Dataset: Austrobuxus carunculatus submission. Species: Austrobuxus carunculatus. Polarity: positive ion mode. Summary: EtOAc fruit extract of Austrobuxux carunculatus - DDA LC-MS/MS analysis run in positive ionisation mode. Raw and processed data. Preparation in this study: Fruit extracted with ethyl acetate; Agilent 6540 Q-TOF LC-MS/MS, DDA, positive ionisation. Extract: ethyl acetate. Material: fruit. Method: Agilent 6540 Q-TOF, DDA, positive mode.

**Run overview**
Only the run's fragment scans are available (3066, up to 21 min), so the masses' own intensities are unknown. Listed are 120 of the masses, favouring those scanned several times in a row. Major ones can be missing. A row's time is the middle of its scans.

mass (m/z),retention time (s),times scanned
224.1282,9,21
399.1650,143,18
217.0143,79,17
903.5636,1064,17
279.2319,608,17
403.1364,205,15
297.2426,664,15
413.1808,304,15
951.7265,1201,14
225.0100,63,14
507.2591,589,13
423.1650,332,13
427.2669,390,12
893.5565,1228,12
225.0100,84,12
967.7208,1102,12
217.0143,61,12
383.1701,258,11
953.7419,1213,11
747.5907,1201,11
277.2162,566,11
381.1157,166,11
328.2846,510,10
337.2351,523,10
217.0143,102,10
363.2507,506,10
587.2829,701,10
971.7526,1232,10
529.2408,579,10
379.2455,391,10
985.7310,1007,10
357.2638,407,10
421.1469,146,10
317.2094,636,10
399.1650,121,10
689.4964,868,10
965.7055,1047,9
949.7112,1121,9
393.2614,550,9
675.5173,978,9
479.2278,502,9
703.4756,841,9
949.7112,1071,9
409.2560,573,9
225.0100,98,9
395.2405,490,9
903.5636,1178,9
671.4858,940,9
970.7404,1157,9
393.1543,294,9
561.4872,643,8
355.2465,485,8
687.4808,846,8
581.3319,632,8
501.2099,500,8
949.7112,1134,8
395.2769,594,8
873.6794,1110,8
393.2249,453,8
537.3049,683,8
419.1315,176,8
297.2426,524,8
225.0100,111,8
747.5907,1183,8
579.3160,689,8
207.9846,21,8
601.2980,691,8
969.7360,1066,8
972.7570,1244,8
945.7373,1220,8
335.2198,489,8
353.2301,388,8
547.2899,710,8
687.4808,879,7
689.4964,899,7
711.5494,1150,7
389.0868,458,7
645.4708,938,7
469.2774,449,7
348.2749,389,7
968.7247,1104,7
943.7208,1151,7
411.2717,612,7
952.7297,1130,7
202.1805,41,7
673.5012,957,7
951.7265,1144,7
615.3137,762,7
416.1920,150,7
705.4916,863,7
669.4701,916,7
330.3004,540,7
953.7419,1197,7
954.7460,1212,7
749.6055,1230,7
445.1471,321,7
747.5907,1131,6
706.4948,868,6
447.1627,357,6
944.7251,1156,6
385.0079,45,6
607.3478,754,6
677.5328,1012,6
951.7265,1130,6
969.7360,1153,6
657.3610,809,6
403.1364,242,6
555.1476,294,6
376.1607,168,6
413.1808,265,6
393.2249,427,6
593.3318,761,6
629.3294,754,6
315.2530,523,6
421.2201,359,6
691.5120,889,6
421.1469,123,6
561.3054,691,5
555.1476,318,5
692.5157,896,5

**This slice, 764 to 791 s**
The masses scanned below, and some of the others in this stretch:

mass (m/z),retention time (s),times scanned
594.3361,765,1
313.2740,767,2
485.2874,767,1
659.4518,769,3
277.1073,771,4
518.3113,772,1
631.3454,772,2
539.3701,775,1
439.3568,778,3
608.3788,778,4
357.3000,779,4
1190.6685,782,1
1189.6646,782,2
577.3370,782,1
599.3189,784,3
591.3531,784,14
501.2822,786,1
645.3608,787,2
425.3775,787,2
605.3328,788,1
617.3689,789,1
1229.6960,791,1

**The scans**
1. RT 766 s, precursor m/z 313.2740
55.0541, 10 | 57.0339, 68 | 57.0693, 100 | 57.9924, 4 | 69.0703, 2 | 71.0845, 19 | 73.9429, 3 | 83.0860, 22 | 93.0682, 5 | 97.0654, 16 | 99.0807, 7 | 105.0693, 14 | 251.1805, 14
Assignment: Composition C19H37O3+; not identified further. (p = 1.00).
Fragment ions: 105.0693: C8H9+; 99.0807: C6H11O+; 97.0654: C6H9O+; 83.0860: C6H11+; 71.0845: C5H11+; 57.0693: C4H9+; 57.0339: C3H5O+; 55.0541: C4H7+

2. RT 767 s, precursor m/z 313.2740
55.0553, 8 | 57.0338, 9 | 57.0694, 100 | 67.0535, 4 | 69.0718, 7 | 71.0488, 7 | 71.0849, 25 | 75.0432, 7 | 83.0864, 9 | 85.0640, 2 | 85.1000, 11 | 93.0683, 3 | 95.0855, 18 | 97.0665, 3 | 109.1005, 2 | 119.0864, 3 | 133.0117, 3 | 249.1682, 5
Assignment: Likely the lipid MG 16:0 (C19H38O4, [M+H-H2O]+). (p = 0.80).
Fragment ions: 95.0855: C7H11+; 75.0432: C3H7O2+; 71.0849: C5H11+; 71.0488: C4H7O+; 67.0535: C5H7+; 57.0694: C4H9+; 57.0338: C3H5O+

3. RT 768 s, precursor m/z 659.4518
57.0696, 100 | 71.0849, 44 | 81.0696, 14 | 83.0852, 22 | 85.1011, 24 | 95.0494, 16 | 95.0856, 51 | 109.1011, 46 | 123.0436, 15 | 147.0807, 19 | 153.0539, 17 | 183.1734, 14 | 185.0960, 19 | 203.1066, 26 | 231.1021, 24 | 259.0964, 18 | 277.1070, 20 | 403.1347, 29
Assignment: Candidate ion formulas, none certain: C39H63O8+, score 0.83. The first would be C39H62O8 as [M+H]+. If C39H63O8+: fragments: 277.1070 C15H17O5+, 259.0964 C15H15O4+, 231.1021 C14H15O3+, 203.1066 C13H15O2+, 185.0960 C13H13O+, 183.1734 C12H23O+, 153.0539 C8H9O3+, 147.0807 C10H11O+, 123.0436 C7H7O2+, 109.1011 C8H13+, 95.0856 C7H11+, 95.0494 C6H7O+, 85.1011 C6H13+, 83.0852 C6H11+, 81.0696 C6H9+, 71.0849 C5H11+, 57.0696 C4H9+.

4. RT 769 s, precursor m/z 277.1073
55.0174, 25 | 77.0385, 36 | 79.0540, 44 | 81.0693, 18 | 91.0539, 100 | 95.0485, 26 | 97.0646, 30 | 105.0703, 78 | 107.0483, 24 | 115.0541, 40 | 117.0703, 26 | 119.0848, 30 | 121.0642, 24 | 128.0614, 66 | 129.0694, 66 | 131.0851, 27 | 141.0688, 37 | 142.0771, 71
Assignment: Composition C15H17O5+; not identified further. (p = 1.00).
Fragment ions: 142.0771: C11H10+•; 141.0688: C11H9+ (C4H8O5 lost); 131.0851: C10H11+ (C5H6O5 lost); 129.0694: C10H9+ (C5H8O5 lost); 128.0614: C10H8+•; 121.0642: C8H9O+ (C7H8O4 lost); 119.0848: C9H11+ (C6H6O5 lost); 117.0703: C9H9+ (C6H8O5 lost); 115.0541: C9H7+ (C6H10O5 lost); 107.0483: C7H7O+ (C8H10O4 lost); 105.0703: C8H9+ (C7H8O5 lost); 97.0646: C6H9O+ (C9H8O4 lost); 95.0485: C6H7O+ (C9H10O4 lost); 91.0539: C7H7+ (C8H10O5 lost); 81.0693: C6H9+ (C9H8O5 lost); 79.0540: C6H7+ (C9H10O5 lost); 77.0385: C6H5+; 55.0174: C3H3O+

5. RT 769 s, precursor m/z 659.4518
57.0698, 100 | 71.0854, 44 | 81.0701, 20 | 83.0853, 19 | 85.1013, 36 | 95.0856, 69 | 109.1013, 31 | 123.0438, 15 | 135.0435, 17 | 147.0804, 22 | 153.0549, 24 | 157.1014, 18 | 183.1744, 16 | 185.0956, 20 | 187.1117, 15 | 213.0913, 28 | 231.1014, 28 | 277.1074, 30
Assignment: Candidate ion formulas, none certain: C39H63O8+, score 0.85. The first would be C39H62O8 as [M+H]+. If C39H63O8+: fragments: 277.1074 C15H17O5+, 231.1014 C14H15O3+, 213.0913 C14H13O2+, 187.1117 C13H15O+, 185.0956 C13H13O+, 183.1744 C12H23O+, 157.1014 C12H13+, 153.0549 C8H9O3+, 147.0804 C10H11O+, 135.0435 C8H7O2+, 123.0438 C7H7O2+, 109.1013 C8H13+, 95.0856 C7H11+, 85.1013 C6H13+, 83.0853 C6H11+, 81.0701 C6H9+, 71.0854 C5H11+, 57.0698 C4H9+.

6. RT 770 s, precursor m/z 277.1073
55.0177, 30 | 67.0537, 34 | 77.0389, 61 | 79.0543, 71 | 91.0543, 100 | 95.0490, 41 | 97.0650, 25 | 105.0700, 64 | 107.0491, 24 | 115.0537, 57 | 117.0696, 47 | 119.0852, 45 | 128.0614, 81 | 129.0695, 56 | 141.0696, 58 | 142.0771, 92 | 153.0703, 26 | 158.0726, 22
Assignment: Composition C15H17O5+; not identified further. (p = 1.00).
Fragment ions: 158.0726: C11H10O+•; 153.0703: C12H9+ (C3H8O5 lost); 142.0771: C11H10+•; 141.0696: C11H9+ (C4H8O5 lost); 129.0695: C10H9+ (C5H8O5 lost); 128.0614: C10H8+•; 119.0852: C9H11+ (C6H6O5 lost); 117.0696: C9H9+ (C6H8O5 lost); 115.0537: C9H7+ (C6H10O5 lost); 107.0491: C7H7O+ (C8H10O4 lost); 105.0700: C8H9+ (C7H8O5 lost); 97.0650: C6H9O+ (C9H8O4 lost); 95.0490: C6H7O+ (C9H10O4 lost); 91.0543: C7H7+ (C8H10O5 lost); 79.0543: C6H7+ (C9H10O5 lost); 77.0389: C6H5+; 67.0537: C5H7+; 55.0177: C3H3O+

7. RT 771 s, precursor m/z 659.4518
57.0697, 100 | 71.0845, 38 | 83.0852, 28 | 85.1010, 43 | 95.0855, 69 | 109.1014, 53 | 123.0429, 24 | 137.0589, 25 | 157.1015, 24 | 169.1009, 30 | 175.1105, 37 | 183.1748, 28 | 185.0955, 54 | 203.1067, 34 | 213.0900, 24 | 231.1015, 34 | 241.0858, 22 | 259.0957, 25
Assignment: By mass alone: 169.1009 C13H13+, 157.1015 C12H13+, 109.1014 C8H13+, 95.0855 C7H11+, 85.1010 C6H13+, 83.0852 C6H11+, 57.0697 C4H9+.

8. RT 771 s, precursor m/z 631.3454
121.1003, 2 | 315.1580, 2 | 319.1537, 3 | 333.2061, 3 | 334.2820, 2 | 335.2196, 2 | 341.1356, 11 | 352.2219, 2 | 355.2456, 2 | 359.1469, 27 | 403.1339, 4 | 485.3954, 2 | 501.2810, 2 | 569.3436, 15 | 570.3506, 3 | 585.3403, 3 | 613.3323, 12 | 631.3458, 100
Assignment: Ion formula probably C33H52NaO10+. (p = 0.86).
Fragment ions: 631.3458: precursor; 613.3323: C33H50NaO9+ (H2O lost); 585.3403: C32H50NaO8+ (CH2O2 lost); 570.3506: C32H51NaO7+•; 569.3436: C32H50NaO7+ (CH2O3 lost); 501.2810: C27H42NaO7+ (C6H10O3 lost); 359.1469: C18H24NaO6+; 355.2456: C18H36NaO5+; 341.1356: C18H22NaO5+; 335.2196: C18H32NaO4+; 333.2061: C20H29O4+; 319.1537: C18H23O5+; 315.1580: C19H23O4+; 121.1003: C9H13+

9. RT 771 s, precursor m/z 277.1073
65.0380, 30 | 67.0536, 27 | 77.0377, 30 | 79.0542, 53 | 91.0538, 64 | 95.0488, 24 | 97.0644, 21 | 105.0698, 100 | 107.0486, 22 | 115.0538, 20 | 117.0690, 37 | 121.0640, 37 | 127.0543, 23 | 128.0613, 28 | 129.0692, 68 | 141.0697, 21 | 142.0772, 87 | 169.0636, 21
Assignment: Composition C15H17O5+; not identified further. (p = 1.00).
Fragment ions: 142.0772: C11H10+•; 141.0697: C11H9+ (C4H8O5 lost); 129.0692: C10H9+ (C5H8O5 lost); 128.0613: C10H8+•; 127.0543: C10H7+ (C5H10O5 lost); 121.0640: C8H9O+ (C7H8O4 lost); 117.0690: C9H9+ (C6H8O5 lost); 115.0538: C9H7+ (C6H10O5 lost); 107.0486: C7H7O+ (C8H10O4 lost); 105.0698: C8H9+ (C7H8O5 lost); 97.0644: C6H9O+ (C9H8O4 lost); 95.0488: C6H7O+ (C9H10O4 lost); 91.0538: C7H7+ (C8H10O5 lost); 79.0542: C6H7+ (C9H10O5 lost); 77.0377: C6H5+; 67.0536: C5H7+; 65.0380: C5H5+

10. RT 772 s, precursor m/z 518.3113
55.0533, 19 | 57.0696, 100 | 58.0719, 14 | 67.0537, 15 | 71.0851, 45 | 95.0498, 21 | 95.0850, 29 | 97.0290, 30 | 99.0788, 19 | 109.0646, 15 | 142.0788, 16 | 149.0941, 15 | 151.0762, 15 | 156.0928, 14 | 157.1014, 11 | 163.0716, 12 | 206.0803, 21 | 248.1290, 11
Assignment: Ion formula probably C29H44NO7+. (p = 0.63).
Ranked candidates for C29H40O7 [M+NH4]+: CC1(C)OC2CC3C4CCC5=CC(=O)C=CC5(C)C4C(O)CC3(C)C2(C(=O)COC(=O)C(C)(C)C)O1: 25%; something else: 75%
Fragment ions: 206.0803: C11H12NO3+; 157.1014: C12H13+; 156.0928: C12H12+•; 109.0646: C7H9O+; 97.0290: C5H5O2+; 95.0850: C7H11+; 95.0498: C6H7O+; 71.0851: C5H11+; 67.0537: C5H7+; 57.0696: C4H9+; 55.0533: C4H7+

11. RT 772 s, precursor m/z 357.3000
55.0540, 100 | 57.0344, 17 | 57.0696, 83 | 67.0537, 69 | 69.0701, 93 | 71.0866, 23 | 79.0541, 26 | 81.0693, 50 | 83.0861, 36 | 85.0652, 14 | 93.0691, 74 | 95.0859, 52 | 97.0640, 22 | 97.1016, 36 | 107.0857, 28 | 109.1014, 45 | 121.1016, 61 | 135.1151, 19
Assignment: [M+H]+ of MG 18:1, C21H40O4. (p = 0.95).
Fragment ions: 121.1016: C9H13+; 109.1014: C8H13+; 107.0857: C8H11+; 97.1016: C7H13+; 97.0640: C6H9O+; 95.0859: C7H11+; 93.0691: C7H9+; 85.0652: C5H9O+; 83.0861: C6H11+; 81.0693: C6H9+; 79.0541: C6H7+; 69.0701: C5H9+; 67.0537: C5H7+; 57.0696: C4H9+; 57.0344: C3H5O+; 55.0540: C4H7+

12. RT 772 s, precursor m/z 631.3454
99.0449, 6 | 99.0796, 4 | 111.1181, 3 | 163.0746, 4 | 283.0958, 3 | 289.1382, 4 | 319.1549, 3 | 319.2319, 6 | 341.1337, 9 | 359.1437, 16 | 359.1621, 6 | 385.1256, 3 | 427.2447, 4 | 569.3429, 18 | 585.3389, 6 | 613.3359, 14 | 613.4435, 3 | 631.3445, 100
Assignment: Ion formula probably C33H52NaO10+. (p = 0.80).
Fragment ions: 631.3445: precursor; 613.3359: C33H50NaO9+ (H2O lost); 585.3389: C32H50NaO8+ (CH2O2 lost); 569.3429: C32H50NaO7+ (CH2O3 lost); 427.2447: C24H36NaO5+; 385.1256: C19H22NaO7+; 283.0958: C17H15O4+; 163.0746: C10H11O2+; 99.0796: C6H11O+; 99.0449: C5H7O2+

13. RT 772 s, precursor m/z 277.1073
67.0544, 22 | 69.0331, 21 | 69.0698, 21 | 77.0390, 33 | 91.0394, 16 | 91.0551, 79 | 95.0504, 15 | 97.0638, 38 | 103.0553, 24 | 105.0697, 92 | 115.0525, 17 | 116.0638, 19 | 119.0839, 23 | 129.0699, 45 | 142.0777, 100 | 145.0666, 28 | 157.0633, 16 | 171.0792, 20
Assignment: By mass alone: 129.0699 C10H9+, 105.0697 C8H9+, 91.0394 C3H7O3+, 77.0390 C6H5+, 69.0698 C5H9+, 69.0331 C4H5O+, 67.0544 C5H7+.

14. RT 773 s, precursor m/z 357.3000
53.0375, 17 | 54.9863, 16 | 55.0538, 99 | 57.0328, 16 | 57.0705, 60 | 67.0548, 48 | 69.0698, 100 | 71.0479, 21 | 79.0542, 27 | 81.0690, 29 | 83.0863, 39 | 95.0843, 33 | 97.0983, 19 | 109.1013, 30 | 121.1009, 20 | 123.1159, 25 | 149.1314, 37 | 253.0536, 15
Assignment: [M+H]+ of MG 18:1, C21H40O4. (p = 0.91).
Fragment ions: 149.1314: C11H17+; 123.1159: C9H15+; 121.1009: C9H13+; 109.1013: C8H13+; 83.0863: C6H11+; 81.0690: C6H9+; 79.0542: C6H7+; 69.0698: C5H9+; 67.0548: C5H7+; 57.0705: C4H9+; 57.0328: C3H5O+; 55.0538: C4H7+; 53.0375: C4H5+

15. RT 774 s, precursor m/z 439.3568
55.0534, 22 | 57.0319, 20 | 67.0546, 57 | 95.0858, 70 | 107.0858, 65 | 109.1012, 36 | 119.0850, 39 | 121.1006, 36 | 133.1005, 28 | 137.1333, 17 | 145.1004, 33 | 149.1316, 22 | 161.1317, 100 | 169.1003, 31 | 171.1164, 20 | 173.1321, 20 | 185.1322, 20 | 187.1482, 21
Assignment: Composition C30H47O2+; not identified further. (p = 1.00).
Fragment ions: 187.1482: C14H19+; 185.1322: C14H17+; 173.1321: C13H17+; 171.1164: C13H15+; 169.1003: C13H13+; 161.1317: C12H17+; 149.1316: C11H17+; 145.1004: C11H13+; 133.1005: C10H13+; 121.1006: C9H13+; 119.0850: C9H11+; 109.1012: C8H13+; 107.0858: C8H11+; 95.0858: C7H11+; 67.0546: C5H7+; 55.0534: C4H7+

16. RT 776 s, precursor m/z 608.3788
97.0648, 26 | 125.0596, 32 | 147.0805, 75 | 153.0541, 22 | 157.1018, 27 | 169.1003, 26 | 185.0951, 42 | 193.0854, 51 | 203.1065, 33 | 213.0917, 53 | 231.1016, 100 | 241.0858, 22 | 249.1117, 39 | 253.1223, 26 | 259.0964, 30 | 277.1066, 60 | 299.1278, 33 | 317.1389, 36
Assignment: Ion C33H54NO9+, likely [M+NH4]+ of C33H50O9; structure open. (p = 0.76).
Fragment ions: 317.1389: C18H21O5+; 299.1278: C18H19O4+; 277.1066: C15H17O5+; 259.0964: C15H15O4+; 253.1223: C17H17O2+; 249.1117: C14H17O4+; 241.0858: C15H13O3+; 231.1016: C14H15O3+; 213.0917: C14H13O2+; 203.1065: C13H15O2+; 193.0854: C11H13O3+; 185.0951: C13H13O+; 169.1003: C13H13+; 157.1018: C12H13+; 153.0541: C8H9O3+; 147.0805: C10H11O+; 125.0596: C7H9O2+; 97.0648: C6H9O+

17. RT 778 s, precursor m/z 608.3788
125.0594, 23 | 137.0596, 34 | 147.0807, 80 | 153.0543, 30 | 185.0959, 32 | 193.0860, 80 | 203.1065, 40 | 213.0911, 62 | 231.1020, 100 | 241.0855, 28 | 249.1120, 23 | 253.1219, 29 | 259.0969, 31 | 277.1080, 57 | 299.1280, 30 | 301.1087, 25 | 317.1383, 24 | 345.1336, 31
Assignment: Ion formula probably C33H54NO9+. (p = 0.78).
Fragment ions: 317.1383: C18H21O5+; 301.1087: C20H15NO2+•; 299.1280: C18H19O4+; 259.0969: C15H15O4+; 253.1219: C17H17O2+; 249.1120: C14H17O4+; 241.0855: C15H13O3+; 231.1020: C14H15O3+; 213.0911: C14H13O2+; 203.1065: C13H15O2+; 193.0860: C11H13O3+; 185.0959: C13H13O+; 153.0543: C8H9O3+; 147.0807: C10H11O+; 137.0596: C8H9O2+; 125.0594: C7H9O2+

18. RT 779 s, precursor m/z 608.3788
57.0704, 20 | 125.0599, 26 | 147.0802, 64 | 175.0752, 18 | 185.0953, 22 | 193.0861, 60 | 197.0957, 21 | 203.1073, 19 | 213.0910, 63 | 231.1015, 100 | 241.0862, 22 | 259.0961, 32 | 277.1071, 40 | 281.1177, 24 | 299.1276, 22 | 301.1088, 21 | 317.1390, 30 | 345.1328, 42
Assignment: Ion formula probably C33H54NO9+. (p = 0.78).
Fragment ions: 317.1390: C18H21O5+; 301.1088: C20H15NO2+•; 299.1276: C18H19O4+; 281.1177: C18H17O3+; 277.1071: C15H17O5+; 259.0961: C15H15O4+; 241.0862: C15H13O3+; 231.1015: C14H15O3+; 213.0910: C14H13O2+; 203.1073: C13H15O2+; 197.0957: C14H13O+; 193.0861: C11H13O3+; 185.0953: C13H13O+; 175.0752: C11H11O2+; 147.0802: C10H11O+; 125.0599: C7H9O2+; 57.0704: C4H9+

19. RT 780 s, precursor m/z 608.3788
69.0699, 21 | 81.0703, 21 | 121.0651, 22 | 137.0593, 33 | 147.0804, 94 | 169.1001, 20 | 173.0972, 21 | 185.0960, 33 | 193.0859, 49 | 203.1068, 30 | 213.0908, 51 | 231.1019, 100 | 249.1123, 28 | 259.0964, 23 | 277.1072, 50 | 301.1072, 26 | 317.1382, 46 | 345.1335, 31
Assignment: Ion C33H54NO9+, likely [M+NH4]+ of C33H50O9; structure open. (p = 0.76).
Fragment ions: 317.1382: C18H21O5+; 301.1072: C17H17O5+; 277.1072: C15H17O5+; 259.0964: C15H15O4+; 249.1123: C14H17O4+; 231.1019: C14H15O3+; 213.0908: C14H13O2+; 203.1068: C13H15O2+; 193.0859: C11H13O3+; 185.0960: C13H13O+; 169.1001: C13H13+; 147.0804: C10H11O+; 137.0593: C8H9O2+; 121.0651: C8H9O+; 81.0703: C6H9+; 69.0699: C5H9+

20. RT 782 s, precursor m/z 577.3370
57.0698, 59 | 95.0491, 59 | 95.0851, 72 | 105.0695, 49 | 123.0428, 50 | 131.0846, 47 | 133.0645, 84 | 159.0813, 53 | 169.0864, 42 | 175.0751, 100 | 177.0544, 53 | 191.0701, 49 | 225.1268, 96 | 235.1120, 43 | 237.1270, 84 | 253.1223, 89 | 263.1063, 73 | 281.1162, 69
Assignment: Ion C32H49O9+, likely [M+H]+ of C32H48O9; structure open. Another ion of the same compound would help confirm this. (p = 0.92).
Fragment ions: 281.1162: C18H17O3+; 263.1063: C18H15O2+; 253.1223: C17H17O2+; 237.1270: C17H17O+; 235.1120: C17H15O+; 225.1268: C16H17O+; 191.0701: C11H11O3+; 177.0544: C10H9O3+; 175.0751: C11H11O2+; 169.0864: C9H13O3+; 133.0645: C9H9O+; 131.0846: C10H11+; 105.0695: C8H9+; 95.0851: C7H11+; 95.0491: C6H7O+; 57.0698: C4H9+

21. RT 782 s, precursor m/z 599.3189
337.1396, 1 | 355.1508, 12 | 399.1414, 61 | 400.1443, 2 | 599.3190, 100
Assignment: Comes out with scan 20, and the two masses fit one molecule, C32H48O9, as [M+H]+ there and [M+Na]+ here. So this ion is probably C32H48NaO9+.
Fragment ions: 599.3190: precursor; 399.1414: C20H24NaO7+; 355.1508: C19H24NaO5+

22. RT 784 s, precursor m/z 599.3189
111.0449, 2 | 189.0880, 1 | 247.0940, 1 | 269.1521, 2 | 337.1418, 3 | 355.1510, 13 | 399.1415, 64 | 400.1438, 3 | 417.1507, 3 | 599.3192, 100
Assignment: Appears at about the same time as scan 20, and together they fit one molecule, C32H48O9, as [M+H]+ there and [M+Na]+ here. That would make the ion C32H48NaO9+.
Fragment ions: 599.3192: precursor; 417.1507: C20H26NaO8+ (C12H22O lost); 399.1415: C20H24NaO7+; 355.1510: C19H24NaO5+; 337.1418: C19H22NaO4+

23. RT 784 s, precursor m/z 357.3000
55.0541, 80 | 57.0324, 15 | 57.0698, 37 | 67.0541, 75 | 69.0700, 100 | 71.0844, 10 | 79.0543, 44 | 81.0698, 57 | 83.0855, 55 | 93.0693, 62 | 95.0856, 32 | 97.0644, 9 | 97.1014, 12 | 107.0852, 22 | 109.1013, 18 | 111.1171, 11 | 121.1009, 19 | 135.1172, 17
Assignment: [M+H]+ of MG 18:1, C21H40O4. (p = 0.95).
Fragment ions: 135.1172: C10H15+; 121.1009: C9H13+; 111.1171: C8H15+; 109.1013: C8H13+; 107.0852: C8H11+; 97.1014: C7H13+; 97.0644: C6H9O+; 95.0856: C7H11+; 93.0693: C7H9+; 83.0855: C6H11+; 81.0698: C6H9+; 79.0543: C6H7+; 69.0700: C5H9+; 67.0541: C5H7+; 57.0698: C4H9+; 55.0541: C4H7+

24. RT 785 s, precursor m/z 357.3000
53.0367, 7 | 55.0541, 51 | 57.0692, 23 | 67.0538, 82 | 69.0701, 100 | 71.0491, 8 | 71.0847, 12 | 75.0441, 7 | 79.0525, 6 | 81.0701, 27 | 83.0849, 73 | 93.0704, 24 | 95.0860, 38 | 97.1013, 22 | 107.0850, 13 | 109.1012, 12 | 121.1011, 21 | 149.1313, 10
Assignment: [M+H]+ of MG 18:1, C21H40O4. (p = 0.93).
Fragment ions: 149.1313: C11H17+; 121.1011: C9H13+; 109.1012: C8H13+; 107.0850: C8H11+; 97.1013: C7H13+; 95.0860: C7H11+; 93.0704: C7H9+; 83.0849: C6H11+; 81.0701: C6H9+; 75.0441: C3H7O2+; 71.0847: C5H11+; 71.0491: C4H7O+; 69.0701: C5H9+; 67.0538: C5H7+; 57.0692: C4H9+; 55.0541: C4H7+

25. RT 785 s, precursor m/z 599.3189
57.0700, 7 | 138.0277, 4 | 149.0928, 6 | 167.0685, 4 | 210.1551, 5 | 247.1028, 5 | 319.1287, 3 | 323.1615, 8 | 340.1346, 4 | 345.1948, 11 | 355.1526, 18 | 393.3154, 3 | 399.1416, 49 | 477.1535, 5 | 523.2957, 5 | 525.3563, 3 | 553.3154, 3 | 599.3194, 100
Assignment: Comes out with scan 20, and together they fit one molecule, C32H48O9, as [M+H]+ there and [M+Na]+ here. The ion is then C32H48NaO9+.
Fragment ions: 599.3194: precursor; 399.1416: C20H24NaO7+; 393.3154: C28H41O+; 355.1526: C21H23O5+; 323.1615: C19H24NaO3+; 167.0685: C7H12NaO3+; 149.0928: C8H14NaO+; 57.0700: C4H9+

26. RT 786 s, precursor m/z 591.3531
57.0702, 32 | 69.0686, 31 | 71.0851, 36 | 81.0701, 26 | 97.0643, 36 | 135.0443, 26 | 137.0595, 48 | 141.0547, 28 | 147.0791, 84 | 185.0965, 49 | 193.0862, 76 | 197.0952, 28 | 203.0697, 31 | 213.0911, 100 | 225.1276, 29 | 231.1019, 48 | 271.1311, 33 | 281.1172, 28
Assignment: Ion formula probably C33H51O9+. (p = 0.60).
Ranked candidates for C33H50O9 [M+H]+: Spinosyn A 17-pseudoaglycone, CCC1CCCC(O)C(C)C(=O)C2=CC3C(C=CC4CC(OC5OC(C)C(OC)C(OC)C5OC)CC43)C2CC(=O)O1: 13%; CCC(C)C(OC(C)=O)C(C)C1=CC(=O)C2=C(OC3(C)CCC4OC(C(C)(C)O)CCC4(C)C3C2O)C1(O)CC(C)=O: 5%; something else: 82%
Fragment ions: 281.1172: C18H17O3+; 231.1019: C14H15O3+; 225.1276: C16H17O+; 213.0911: C14H13O2+; 203.0697: C12H11O3+; 197.0952: C14H13O+; 193.0862: C11H13O3+; 185.0965: C13H13O+; 141.0547: C7H9O3+; 137.0595: C8H9O2+; 135.0443: C8H7O2+; 97.0643: C6H9O+; 81.0701: C6H9+; 71.0851: C5H11+; 57.0702: C4H9+

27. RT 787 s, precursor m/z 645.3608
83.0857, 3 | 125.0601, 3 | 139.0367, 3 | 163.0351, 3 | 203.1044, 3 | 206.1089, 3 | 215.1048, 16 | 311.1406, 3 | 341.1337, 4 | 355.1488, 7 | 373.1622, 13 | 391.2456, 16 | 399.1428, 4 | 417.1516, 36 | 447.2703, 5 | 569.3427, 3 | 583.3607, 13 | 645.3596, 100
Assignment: Ion formula probably C34H54NaO10+. A better scan would help confirm this. (p = 0.82).
Fragment ions: 645.3596: precursor; 583.3607: C33H52NaO7+ (CH2O3 lost); 569.3427: C32H50NaO7+ (C2H4O3 lost); 447.2703: C24H40NaO6+ (C10H14O4 lost); 417.1516: C20H26NaO8+; 391.2456: C21H36NaO5+; 373.1622: C19H26NaO6+; 215.1048: C12H16NaO2+; 203.1044: C11H16NaO2+; 139.0367: C5H8NaO3+; 125.0601: C7H9O2+; 83.0857: C6H11+

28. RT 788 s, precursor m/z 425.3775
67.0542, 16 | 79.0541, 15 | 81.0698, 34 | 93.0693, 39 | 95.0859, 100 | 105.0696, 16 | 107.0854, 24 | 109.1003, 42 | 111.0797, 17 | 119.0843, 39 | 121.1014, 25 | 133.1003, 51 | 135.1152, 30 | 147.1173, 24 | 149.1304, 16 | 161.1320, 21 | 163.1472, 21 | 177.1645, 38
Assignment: Ion C30H49O+, likely [M+H]+ of C30H48O; structure open. (p = 0.72).
Fragment ions: 177.1645: C13H21+; 163.1472: C12H19+; 161.1320: C12H17+; 147.1173: C11H15+; 133.1003: C10H13+; 121.1014: C9H13+; 111.0797: C7H11O+; 109.1003: C8H13+; 107.0854: C8H11+; 105.0696: C8H9+; 95.0859: C7H11+; 93.0693: C7H9+; 81.0698: C6H9+; 79.0541: C6H7+; 67.0542: C5H7+

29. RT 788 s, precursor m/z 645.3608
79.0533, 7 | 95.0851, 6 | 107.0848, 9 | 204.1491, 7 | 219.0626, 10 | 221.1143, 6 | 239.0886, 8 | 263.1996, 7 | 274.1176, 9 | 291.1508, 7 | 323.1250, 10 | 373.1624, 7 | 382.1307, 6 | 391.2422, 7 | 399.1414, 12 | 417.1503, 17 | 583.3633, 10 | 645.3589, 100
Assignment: Ion formula probably C34H54NaO10+. (p = 0.84).
Fragment ions: 645.3589: precursor; 417.1503: C20H26NaO8+; 399.1414: C20H24NaO7+; 373.1624: C19H26NaO6+; 323.1250: C18H20NaO4+; 274.1176: C14H19NaO4+•; 263.1996: C17H27O2+; 239.0886: C10H16NaO5+; 221.1143: C11H18NaO3+; 219.0626: C10H12NaO4+; 107.0848: C8H11+; 95.0851: C7H11+; 79.0533: C6H7+

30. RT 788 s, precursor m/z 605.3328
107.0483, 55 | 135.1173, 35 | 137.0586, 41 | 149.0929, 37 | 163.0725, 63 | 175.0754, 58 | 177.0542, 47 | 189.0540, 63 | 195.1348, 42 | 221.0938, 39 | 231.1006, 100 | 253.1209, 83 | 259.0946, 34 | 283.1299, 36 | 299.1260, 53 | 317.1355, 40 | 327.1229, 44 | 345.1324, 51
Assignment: Unknown.

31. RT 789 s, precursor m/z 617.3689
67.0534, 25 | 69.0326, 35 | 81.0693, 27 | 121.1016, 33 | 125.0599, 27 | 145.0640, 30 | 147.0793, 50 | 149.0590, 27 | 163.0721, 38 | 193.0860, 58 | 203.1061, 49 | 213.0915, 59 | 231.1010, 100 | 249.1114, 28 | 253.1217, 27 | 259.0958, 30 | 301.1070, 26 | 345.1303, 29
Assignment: Ion formula probably C35H53O9+. (p = 0.79).
Fragment ions: 301.1070: C17H17O5+; 259.0958: C15H15O4+; 253.1217: C17H17O2+; 249.1114: C14H17O4+; 231.1010: C14H15O3+; 213.0915: C14H13O2+; 203.1061: C13H15O2+; 193.0860: C11H13O3+; 149.0590: C9H9O2+; 145.0640: C10H9O+; 125.0599: C7H9O2+; 121.1016: C9H13+; 81.0693: C6H9+; 69.0326: C4H5O+; 67.0534: C5H7+

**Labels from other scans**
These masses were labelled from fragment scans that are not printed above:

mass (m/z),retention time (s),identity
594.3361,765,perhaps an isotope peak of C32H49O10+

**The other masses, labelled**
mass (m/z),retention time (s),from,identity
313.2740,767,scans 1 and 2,"likely MG 16:0, C19H38O4 [M+H-H2O]+"
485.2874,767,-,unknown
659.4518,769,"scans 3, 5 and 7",unknown
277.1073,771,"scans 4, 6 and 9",C15H17O5+
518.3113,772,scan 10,tentatively C29H44NO7+
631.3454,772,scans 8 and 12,tentatively C33H52NaO10+
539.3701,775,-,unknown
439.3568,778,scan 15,C30H47O2+
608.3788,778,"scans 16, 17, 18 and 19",probably C33H50O9 [M+NH4]+
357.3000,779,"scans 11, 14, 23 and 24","MG 18:1, C21H40O4 [M+H]+"
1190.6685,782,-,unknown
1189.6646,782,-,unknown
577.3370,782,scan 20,probably C32H48O9 [M+H]+
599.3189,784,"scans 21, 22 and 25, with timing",probably [M+Na]+ of the molecule that gives 577.3370 (C32H48O9)
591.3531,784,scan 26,tentatively C33H51O9+
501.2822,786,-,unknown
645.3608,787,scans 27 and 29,tentatively C34H54NaO10+
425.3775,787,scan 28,probably C30H48O [M+H]+
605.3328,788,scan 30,unknown
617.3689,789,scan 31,tentatively C35H53O9+
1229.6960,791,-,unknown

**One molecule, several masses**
- At 782 s, 2 masses probably come from one molecule, C32H48O9: 577.3370 [M+H]+ and 599.3189 [M+Na]+.